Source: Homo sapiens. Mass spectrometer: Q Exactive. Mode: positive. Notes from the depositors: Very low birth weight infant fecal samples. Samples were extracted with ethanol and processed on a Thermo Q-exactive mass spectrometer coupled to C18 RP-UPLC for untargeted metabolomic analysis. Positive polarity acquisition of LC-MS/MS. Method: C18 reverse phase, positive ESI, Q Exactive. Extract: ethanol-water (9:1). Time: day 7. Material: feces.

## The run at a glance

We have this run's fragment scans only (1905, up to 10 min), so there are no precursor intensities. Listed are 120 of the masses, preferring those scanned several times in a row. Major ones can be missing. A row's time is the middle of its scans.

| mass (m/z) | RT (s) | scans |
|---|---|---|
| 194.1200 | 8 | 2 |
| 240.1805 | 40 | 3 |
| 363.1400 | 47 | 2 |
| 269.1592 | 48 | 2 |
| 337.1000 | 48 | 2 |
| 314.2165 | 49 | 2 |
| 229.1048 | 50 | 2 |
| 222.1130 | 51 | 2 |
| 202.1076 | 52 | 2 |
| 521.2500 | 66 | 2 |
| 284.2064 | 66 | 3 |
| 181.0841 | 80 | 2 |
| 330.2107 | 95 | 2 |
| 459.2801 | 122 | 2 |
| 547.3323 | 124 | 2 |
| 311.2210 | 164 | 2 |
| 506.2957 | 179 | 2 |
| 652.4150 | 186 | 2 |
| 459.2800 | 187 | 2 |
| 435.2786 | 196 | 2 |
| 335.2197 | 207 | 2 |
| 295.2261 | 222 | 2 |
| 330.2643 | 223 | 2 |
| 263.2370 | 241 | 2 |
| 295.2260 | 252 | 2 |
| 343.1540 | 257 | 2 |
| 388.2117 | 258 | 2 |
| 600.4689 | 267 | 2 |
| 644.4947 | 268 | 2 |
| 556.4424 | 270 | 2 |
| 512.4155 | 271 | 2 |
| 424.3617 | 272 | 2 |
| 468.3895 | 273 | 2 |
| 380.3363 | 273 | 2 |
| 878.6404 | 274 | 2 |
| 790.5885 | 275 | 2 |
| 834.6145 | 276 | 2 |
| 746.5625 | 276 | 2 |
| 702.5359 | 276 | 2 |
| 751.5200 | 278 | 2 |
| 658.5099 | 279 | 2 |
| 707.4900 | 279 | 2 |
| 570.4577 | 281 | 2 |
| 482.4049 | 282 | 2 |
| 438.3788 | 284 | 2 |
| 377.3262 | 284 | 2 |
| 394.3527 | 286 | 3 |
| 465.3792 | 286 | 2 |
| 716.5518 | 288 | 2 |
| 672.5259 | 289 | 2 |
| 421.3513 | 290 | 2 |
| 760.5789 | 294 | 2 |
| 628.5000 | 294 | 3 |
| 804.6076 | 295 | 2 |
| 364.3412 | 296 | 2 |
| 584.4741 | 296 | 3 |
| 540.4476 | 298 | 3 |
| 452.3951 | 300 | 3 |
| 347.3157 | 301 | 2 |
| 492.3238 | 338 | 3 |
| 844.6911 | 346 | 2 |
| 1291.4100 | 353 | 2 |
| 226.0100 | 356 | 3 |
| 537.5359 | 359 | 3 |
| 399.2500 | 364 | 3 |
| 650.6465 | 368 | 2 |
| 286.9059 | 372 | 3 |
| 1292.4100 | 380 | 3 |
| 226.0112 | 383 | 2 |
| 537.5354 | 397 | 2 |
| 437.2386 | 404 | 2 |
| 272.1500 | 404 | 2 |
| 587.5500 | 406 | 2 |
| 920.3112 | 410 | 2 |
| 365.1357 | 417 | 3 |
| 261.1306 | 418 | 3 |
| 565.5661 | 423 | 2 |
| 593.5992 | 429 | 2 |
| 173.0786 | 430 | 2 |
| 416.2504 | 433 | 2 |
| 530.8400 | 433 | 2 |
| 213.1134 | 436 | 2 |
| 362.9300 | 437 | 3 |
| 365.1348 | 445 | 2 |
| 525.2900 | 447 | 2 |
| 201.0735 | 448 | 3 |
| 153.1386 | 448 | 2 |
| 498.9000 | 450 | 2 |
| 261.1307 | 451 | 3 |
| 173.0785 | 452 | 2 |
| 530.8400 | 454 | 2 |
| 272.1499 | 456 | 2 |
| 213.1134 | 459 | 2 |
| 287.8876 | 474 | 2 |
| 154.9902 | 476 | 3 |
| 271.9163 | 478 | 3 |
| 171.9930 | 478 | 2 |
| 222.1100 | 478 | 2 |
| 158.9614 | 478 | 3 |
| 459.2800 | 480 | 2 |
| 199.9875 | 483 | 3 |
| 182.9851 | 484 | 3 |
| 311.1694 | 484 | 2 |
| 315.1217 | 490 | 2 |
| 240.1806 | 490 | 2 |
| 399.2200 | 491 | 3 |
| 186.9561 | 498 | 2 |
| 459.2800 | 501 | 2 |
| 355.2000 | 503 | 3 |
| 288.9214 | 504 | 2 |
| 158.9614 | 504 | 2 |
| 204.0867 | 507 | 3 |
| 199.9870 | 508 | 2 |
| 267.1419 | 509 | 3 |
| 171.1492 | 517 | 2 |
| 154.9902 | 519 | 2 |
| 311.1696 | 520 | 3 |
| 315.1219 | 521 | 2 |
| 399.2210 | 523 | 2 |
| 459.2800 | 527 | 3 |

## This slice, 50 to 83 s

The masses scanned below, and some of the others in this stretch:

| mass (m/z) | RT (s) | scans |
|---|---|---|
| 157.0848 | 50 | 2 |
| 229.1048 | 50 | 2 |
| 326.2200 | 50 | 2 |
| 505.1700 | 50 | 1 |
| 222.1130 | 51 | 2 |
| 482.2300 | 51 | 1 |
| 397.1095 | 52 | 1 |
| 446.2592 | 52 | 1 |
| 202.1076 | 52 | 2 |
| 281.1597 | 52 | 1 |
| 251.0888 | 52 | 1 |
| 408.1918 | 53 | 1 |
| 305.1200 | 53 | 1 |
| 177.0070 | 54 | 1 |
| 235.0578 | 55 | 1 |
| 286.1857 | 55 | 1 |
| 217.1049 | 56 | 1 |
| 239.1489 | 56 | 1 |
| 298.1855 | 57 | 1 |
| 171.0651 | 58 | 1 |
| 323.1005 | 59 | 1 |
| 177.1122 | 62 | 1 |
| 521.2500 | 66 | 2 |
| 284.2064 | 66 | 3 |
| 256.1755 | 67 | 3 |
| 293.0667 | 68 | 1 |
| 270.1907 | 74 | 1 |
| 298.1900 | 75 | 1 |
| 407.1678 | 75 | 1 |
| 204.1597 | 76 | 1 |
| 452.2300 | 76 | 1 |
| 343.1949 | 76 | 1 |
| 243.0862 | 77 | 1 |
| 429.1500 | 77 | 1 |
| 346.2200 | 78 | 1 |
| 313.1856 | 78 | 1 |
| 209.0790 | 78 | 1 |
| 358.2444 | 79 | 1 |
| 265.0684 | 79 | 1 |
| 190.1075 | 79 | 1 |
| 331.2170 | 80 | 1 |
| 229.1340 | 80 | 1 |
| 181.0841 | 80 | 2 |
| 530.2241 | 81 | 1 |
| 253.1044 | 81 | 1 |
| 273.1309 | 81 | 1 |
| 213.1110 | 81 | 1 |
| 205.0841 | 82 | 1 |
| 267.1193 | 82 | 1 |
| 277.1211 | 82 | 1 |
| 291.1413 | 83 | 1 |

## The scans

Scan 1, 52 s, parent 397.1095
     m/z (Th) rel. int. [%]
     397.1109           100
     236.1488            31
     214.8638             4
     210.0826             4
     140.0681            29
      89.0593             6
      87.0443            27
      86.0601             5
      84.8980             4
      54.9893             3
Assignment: Ion formula probably C16H22NaO10+. This scan alone may not settle the call.

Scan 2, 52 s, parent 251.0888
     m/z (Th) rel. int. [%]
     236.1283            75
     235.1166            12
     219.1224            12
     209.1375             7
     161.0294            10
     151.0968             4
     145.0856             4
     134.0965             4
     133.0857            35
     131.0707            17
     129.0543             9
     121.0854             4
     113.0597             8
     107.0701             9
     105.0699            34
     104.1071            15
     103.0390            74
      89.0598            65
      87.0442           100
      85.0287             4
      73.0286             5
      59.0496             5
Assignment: Low-mass fragments fit 131.0707 C6H11O3+, 107.0701 C4H11O3+, 105.0699 C8H9+, 104.1071 C5H14NO+, 103.0390 C4H7O3+, 89.0598 C4H9O2+, 87.0442 C4H7O2+, 73.0286 C3H5O2+. Often a marker: 104.1071 (choline), 89.0598 (polyethylene glycol unit); isomers are possible. No confident formula. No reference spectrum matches.

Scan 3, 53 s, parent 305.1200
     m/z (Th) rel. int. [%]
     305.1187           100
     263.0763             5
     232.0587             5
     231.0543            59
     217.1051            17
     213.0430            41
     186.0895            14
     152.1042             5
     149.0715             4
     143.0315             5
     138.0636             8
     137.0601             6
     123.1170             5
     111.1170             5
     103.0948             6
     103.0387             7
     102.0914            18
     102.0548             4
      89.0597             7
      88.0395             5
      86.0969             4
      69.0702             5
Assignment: Low-mass fragments fit 123.1170 C9H15+, 111.1170 C8H15+, 103.0387 C4H7O3+, 102.0548 C4H8NO2+, 89.0597 C4H9O2+, 88.0395 C3H6NO2+, 86.0969 C5H12N+, 69.0702 C5H9+. No confident formula. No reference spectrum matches.

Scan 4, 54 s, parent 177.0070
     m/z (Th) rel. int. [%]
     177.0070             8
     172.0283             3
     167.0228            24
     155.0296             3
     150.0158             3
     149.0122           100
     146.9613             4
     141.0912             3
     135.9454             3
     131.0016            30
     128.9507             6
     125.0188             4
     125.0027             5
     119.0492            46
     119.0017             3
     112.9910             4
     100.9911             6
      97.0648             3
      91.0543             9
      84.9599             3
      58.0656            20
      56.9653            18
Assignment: Reads as calcium adduct ion (CaC4H9O5+). Estimated probability 0.87.

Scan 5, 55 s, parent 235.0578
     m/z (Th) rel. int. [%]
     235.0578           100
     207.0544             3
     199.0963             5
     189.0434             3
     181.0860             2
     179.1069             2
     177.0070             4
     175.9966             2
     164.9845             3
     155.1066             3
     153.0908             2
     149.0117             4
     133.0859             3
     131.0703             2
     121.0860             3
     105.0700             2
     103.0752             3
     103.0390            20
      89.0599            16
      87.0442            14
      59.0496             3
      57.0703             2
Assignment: Ion formula probably C10H12NaO5+. Another ion of the same compound would help confirm this. Estimated probability 0.51.
Assigned peaks:
m/z 57.0703 C4H9+
m/z 59.0496 C3H7O+
m/z 87.0442 C4H7O2+
m/z 89.0599 C4H9O2+
m/z 103.0390 C4H7O3+
m/z 105.0700 C8H9+
m/z 131.0703 C6H11O3+
m/z 235.0578 C10H12NaO5+ (precursor)

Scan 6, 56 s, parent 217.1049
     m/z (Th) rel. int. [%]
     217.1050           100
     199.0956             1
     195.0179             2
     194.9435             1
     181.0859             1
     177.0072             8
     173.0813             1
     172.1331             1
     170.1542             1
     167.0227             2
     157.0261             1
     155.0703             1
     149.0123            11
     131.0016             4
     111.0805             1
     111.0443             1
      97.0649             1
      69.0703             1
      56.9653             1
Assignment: Ion formula probably C9H14N4NaO+. This scan alone may not settle the call.

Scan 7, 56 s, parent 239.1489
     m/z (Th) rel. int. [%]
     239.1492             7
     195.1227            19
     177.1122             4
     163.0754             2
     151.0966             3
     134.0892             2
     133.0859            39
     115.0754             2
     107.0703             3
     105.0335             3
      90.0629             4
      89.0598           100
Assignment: The ion is C10H23O6+. May be an in-source fragment. Estimated probability 1.00.
Assigned peaks:
m/z 89.0598 C4H9O2+
m/z 177.1122 C8H17O4+
m/z 195.1227 C8H19O5+
m/z 239.1492 C10H23O6+ (precursor)

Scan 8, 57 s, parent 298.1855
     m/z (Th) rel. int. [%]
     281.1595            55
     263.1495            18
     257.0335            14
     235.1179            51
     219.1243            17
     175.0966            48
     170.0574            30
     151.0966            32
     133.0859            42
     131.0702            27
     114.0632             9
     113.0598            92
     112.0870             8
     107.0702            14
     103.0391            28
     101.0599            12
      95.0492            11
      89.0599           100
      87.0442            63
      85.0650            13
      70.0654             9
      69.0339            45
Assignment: Likely formula C12H24O7 ([M+NH4]+, ion C12H28NO7+). Estimated probability 1.00.
Assigned peaks:
m/z 69.0339 C4H5O+
m/z 85.0650 C5H9O+
m/z 87.0442 C4H7O2+
m/z 89.0599 C4H9O2+
m/z 95.0492 C6H7O+
m/z 101.0599 C5H9O2+
m/z 103.0391 C4H7O3+
m/z 107.0702 C4H11O3+
m/z 113.0598 C6H9O2+
m/z 131.0702 C6H11O3+
m/z 151.0966 C6H15O4+
m/z 219.1243 C10H19O5+
m/z 235.1179 C10H19O6+
m/z 263.1495 C12H23O6+
m/z 281.1595 C12H25O7+

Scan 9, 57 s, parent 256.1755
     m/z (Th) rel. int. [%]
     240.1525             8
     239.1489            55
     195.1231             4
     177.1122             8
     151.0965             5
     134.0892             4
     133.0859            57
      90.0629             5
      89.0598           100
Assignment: Best structure, with high confidence: pentaethylene glycol, OCCOCCOCCOCCOCCO (C10H22O6, [M+NH4]+). Estimated probability 0.91. Likely class: Organooxygen compounds.
Assigned peaks:
m/z 89.0598 C4H9O2+ from *CCOCCO
m/z 151.0965 C6H15O4+ from *OCCOCCOCCO
m/z 177.1122 C8H17O4+ from *CCOCCOCCOCCO
m/z 239.1489 C10H23O6+
Candidates for C10H22O6 [M+NH4]+, with the chance of each:
pentaethylene glycol, OCCOCCOCCOCCOCCO 91%
none of these 9%

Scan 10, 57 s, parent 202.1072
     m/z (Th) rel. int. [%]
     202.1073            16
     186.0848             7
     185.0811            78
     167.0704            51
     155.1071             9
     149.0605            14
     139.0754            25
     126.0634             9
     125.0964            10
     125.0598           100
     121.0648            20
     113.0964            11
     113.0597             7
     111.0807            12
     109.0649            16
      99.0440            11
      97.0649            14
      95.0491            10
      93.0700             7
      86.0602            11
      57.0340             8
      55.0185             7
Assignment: The ion is C9H16NO4+. Estimated probability 1.00.
Assigned peaks:
m/z 55.0185 C3H3O+
m/z 57.0340 C3H5O+
m/z 93.0700 C7H9+
m/z 95.0491 C6H7O+
m/z 97.0649 C6H9O+
m/z 99.0440 C5H7O2+
m/z 109.0649 C7H9O+
m/z 111.0807 C7H11O+
m/z 113.0597 C6H9O2+
m/z 113.0964 C7H13O+
m/z 121.0648 C8H9O+
m/z 125.0598 C7H9O2+
m/z 125.0964 C8H13O+
m/z 139.0754 C8H11O2+
m/z 149.0605 C9H9O2+
m/z 167.0704 C9H11O3+
m/z 185.0811 C9H13O4+
m/z 202.1073 C9H16NO4+ (precursor)

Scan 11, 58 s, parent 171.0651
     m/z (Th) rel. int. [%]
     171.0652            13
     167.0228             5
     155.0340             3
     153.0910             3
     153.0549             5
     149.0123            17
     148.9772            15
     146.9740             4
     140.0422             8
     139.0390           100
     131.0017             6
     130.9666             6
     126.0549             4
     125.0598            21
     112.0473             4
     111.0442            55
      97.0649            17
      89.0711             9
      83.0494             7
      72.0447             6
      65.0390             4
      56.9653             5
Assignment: Likely formula C8H10O4 ([M+H]+, ion C8H11O4+). Estimated probability 0.96.
Assigned peaks:
m/z 65.0390 C5H5+
m/z 83.0494 C5H7O+
m/z 97.0649 C6H9O+
m/z 111.0442 C6H7O2+
m/z 125.0598 C7H9O2+
m/z 139.0390 C7H7O3+
m/z 153.0549 C8H9O3+
m/z 171.0652 C8H11O4+ (precursor)

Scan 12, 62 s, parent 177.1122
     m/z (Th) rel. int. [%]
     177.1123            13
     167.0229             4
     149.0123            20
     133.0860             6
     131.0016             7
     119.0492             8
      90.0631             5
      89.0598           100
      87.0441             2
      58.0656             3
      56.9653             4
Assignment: The ion is C8H17O4+. Estimated probability 0.98.
Assigned peaks:
m/z 89.0598 C4H9O2+
m/z 177.1123 C8H17O4+ (precursor)

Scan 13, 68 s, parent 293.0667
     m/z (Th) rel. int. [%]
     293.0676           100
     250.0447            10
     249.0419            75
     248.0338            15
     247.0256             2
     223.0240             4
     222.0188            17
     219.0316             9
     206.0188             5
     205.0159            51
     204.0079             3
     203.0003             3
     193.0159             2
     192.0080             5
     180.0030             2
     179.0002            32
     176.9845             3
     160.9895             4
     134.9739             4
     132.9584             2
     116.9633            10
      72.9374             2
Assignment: Reads as iron adduct ion (FeC8H19N3O5+). Estimated probability 0.72.

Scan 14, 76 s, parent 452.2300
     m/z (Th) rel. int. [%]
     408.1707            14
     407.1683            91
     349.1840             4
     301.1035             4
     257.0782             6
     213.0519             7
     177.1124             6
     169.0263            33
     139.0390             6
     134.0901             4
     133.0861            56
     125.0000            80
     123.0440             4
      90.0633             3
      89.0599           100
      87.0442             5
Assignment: Ion formula probably C24H30N5O4+. The call may need more than this one scan. Estimated probability 0.59.
Assigned peaks:
m/z 87.0442 C4H7O2+
m/z 123.0440 C7H7O2+
m/z 139.0390 C7H7O3+
Candidates for C24H29N5O4 [M+H]+, with the chance of each:
Valeryl-4-hydroxyvalsartan, CC(O)CCC(=O)N(Cc1ccc(-c2ccccc2-c2nn[nH]n2)cc1)C(C(=O)O)C(C)C 51%
none of these 49%

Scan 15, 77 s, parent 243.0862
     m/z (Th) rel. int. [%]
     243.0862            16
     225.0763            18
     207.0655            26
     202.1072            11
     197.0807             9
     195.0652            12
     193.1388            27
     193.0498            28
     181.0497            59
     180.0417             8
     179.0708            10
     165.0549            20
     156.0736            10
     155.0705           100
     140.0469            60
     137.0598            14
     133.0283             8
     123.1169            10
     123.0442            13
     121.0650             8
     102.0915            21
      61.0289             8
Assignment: Likely formula C11H14O6 ([M+H]+, ion C11H15O6+). Estimated probability 0.96.
Assigned peaks:
m/z 61.0289 C2H5O2+
m/z 121.0650 C8H9O+
m/z 123.0442 C7H7O2+
m/z 133.0283 C8H5O2+
m/z 137.0598 C8H9O2+
m/z 140.0469 C7H8O3+•
m/z 155.0705 C8H11O3+
m/z 165.0549 C9H9O3+
m/z 179.0708 C10H11O3+
m/z 181.0497 C9H9O4+
m/z 193.0498 C10H9O4+
m/z 195.0652 C10H11O4+
m/z 197.0807 C10H13O4+
m/z 207.0655 C11H11O4+
m/z 225.0763 C11H13O5+
m/z 243.0862 C11H15O6+ (precursor)
Candidates for C11H14O6 [M+H]+, with the chance of each:
2,3-dihydroxy-1-(4-hydroxy-3,5-dimethoxyphenyl)propan-1-one, COc1cc(C(=O)C(O)CO)cc(OC)c1O 48%
methyl 2-hydroxy-2-(4-hydroxy-3,5-dimethoxyphenyl)acetate, COC(=O)C(O)c1cc(OC)c(O)c(OC)c1 4%
none of these 48%

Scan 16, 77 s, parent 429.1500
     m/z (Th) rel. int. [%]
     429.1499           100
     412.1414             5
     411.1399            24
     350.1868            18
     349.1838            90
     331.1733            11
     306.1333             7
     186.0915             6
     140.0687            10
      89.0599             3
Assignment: Likely formula C14H31O11P ([M+Na]+, ion C14H31NaO11P+). Estimated probability 0.91.
Assigned peaks:
m/z 331.1733 C14H28NaO7+
m/z 349.1838 C14H30NaO8+
m/z 411.1399 C14H29NaO10P+
m/z 429.1499 C14H31NaO11P+ (precursor)
Candidates for C14H31O11P [M+Na]+, with the chance of each:
O=P(O)(O)OCCOCCOCCOCCOCCOCCOCCO (in silico) 23%
none of these 77%

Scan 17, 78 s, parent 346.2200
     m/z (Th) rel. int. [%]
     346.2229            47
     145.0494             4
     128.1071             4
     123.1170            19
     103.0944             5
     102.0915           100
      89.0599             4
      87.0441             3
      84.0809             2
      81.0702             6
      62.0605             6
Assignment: Likely formula C17H31NO6 ([M+H]+, ion C17H32NO6+). Estimated probability 0.99.
Assigned peaks:
m/z 62.0605 C2H8NO+
m/z 81.0702 C6H9+
m/z 89.0599 C4H9O2+
m/z 102.0915 C5H12NO+
m/z 123.1170 C9H15+
m/z 128.1071 C7H14NO+
m/z 346.2229 C17H32NO6+ (precursor)
Candidates for C17H31NO6 [M+H]+, with the chance of each:
CC1(C)CC(OC(=O)CCC(=O)OCCO)CC(C)(C)N1CCO (in silico) 16%
CC1(C)CC(OCCOC(=O)CCC(=O)O)CC(C)(C)N1CCO (in silico) 5%
none of these 79%

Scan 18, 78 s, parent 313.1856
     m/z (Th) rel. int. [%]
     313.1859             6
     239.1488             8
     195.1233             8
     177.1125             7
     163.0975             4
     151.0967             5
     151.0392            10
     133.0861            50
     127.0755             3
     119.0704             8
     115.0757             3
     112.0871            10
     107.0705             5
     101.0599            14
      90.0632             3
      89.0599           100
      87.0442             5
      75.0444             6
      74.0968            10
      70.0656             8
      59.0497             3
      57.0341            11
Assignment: Likely formula C13H28O8 ([M+H]+, ion C13H29O8+). Estimated probability 0.93.
Assigned peaks:
m/z 57.0341 C3H5O+
m/z 75.0444 C3H7O2+
m/z 87.0442 C4H7O2+
m/z 89.0599 C4H9O2+
m/z 101.0599 C5H9O2+
m/z 107.0705 C4H11O3+
m/z 119.0704 C5H11O3+
m/z 151.0392 C8H7O3+
m/z 151.0967 C6H15O4+
m/z 177.1125 C8H17O4+
m/z 195.1233 C8H19O5+
m/z 239.1488 C10H23O6+
m/z 313.1859 C13H29O8+ (precursor)
Candidates for C13H28O8 [M+H]+, with the chance of each:
OCCOCCOCCOCC(O)COCCOCCO (in silico) 13%
OCCOCCOCCOCC(CO)OCCOCCO 8%
OCCOCCOCC(COCCO)OCCOCCO 4%
pentaerythritol ethoxylate (3/4 EO/OH), OCCOCC(COCCO)(COCCO)COCCO 3%
none of these 72%

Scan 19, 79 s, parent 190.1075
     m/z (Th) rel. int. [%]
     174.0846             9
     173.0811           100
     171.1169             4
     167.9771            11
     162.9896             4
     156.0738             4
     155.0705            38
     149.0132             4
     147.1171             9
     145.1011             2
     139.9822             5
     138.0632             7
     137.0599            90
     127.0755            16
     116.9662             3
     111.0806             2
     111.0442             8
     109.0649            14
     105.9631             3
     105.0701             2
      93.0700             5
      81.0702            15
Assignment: Likely formula C8H12O4 ([M+NH4]+, ion C8H16NO4+). Estimated probability 0.95.
Assigned peaks:
m/z 81.0702 C6H9+
m/z 93.0700 C7H9+
m/z 109.0649 C7H9O+
m/z 111.0442 C6H7O2+
m/z 127.0755 C7H11O2+
m/z 137.0599 C8H9O2+
m/z 155.0705 C8H11O3+
m/z 173.0811 C8H13O4+

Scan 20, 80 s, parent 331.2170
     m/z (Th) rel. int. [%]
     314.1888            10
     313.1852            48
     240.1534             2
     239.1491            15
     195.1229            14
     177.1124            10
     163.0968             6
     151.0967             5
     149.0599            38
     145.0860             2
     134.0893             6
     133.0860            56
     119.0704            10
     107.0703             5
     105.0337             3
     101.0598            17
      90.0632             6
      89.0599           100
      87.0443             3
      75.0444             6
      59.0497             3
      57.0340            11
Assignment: Low-mass fragments fit 119.0704 C5H11O3+, 89.0599 C4H9O2+, 75.0444 C3H7O2+, 57.0340 C3H5O+. Often a marker: 89.0599 (polyethylene glycol unit); isomers are possible. No confident formula. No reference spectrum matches.

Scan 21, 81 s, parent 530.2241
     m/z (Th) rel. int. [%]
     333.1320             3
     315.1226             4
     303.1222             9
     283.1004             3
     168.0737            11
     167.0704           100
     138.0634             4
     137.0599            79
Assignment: Likely formula C24H32O12 ([M+NH4]+, ion C24H36NO12+). Estimated probability 0.99.
Assigned peaks:
m/z 137.0599 C8H9O2+
m/z 167.0704 C9H11O3+
m/z 303.1222 C17H19O5+

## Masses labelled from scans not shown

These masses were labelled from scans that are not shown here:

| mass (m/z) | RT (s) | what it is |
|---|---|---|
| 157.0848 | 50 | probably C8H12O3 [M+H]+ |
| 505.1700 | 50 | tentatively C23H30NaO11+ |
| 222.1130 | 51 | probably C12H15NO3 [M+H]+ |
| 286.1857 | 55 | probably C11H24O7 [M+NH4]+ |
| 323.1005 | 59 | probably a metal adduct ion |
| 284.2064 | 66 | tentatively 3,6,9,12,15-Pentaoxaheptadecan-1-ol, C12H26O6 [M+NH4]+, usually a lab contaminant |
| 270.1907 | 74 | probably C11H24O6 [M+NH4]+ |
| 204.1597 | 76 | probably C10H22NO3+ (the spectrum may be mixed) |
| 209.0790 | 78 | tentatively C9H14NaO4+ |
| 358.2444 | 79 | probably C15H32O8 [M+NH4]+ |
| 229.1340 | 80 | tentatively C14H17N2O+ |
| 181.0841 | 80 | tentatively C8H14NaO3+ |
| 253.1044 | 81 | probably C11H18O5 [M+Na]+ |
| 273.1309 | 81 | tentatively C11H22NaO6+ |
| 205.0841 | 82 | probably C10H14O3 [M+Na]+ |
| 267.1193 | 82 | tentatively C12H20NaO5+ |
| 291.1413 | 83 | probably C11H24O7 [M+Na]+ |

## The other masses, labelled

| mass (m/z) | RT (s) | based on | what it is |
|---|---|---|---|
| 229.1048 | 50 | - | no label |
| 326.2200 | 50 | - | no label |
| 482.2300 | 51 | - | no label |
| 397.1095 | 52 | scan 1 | tentatively C16H22NaO10+ |
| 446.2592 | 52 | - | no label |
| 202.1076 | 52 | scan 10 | C9H16NO4+ |
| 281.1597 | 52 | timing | probably [M+H]+ of the molecule that gives 298.1855 (C12H24O7) |
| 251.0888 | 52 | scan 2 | no label |
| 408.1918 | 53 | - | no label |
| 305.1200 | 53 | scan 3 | no label |
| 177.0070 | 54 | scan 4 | probably a calcium adduct ion |
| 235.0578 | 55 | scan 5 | tentatively C10H12NaO5+ |
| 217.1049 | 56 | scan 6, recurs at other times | tentatively C9H14N4NaO+ (perhaps background, or a peak's tail) |
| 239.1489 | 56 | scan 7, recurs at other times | C10H23O6+ (perhaps background, or a peak's tail) |
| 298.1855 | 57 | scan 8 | probably C12H24O7 [M+NH4]+ |
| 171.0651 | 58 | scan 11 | probably C8H10O4 [M+H]+ |
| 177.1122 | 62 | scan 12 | C8H17O4+ |
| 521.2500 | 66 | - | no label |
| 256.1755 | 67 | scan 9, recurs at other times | pentaethylene glycol, C10H22O6 [M+NH4]+, usually a lab contaminant (perhaps background, or a peak's tail) |
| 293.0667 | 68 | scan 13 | probably an iron adduct ion |
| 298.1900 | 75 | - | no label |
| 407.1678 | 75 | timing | probably [M+H]+ of the molecule that gives 429.1500 (C14H31O11P) |
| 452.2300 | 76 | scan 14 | tentatively C24H30N5O4+ |
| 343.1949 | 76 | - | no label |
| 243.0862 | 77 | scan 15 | probably C11H14O6 [M+H]+ |
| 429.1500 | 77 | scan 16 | probably C14H31O11P [M+Na]+ |
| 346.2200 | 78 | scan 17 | probably C17H31NO6 [M+H]+ |
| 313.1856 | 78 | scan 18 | probably C13H28O8 [M+H]+, in a PEG-type series, so probably a contaminant |
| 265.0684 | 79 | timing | probably [M+Na]+ of the molecule that gives 243.0862 (C11H14O6) |
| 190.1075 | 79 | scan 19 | probably C8H12O4 [M+NH4]+ |
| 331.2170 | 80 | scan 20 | no label |
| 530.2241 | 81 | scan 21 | probably C24H32O12 [M+NH4]+ |
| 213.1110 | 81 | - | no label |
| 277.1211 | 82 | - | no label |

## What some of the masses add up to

- At 57 s, 2 masses probably come from one molecule, C12H24O7: 298.1855 [M+NH4]+ and 281.1597 [M+H]+.
- At 77 s, 2 masses probably come from one molecule, C11H14O6: 243.0862 [M+H]+ and 265.0684 [M+Na]+.
- At 77 s, 2 masses probably come from one molecule, C14H31O11P: 429.1500 [M+Na]+ and 407.1678 [M+H]+.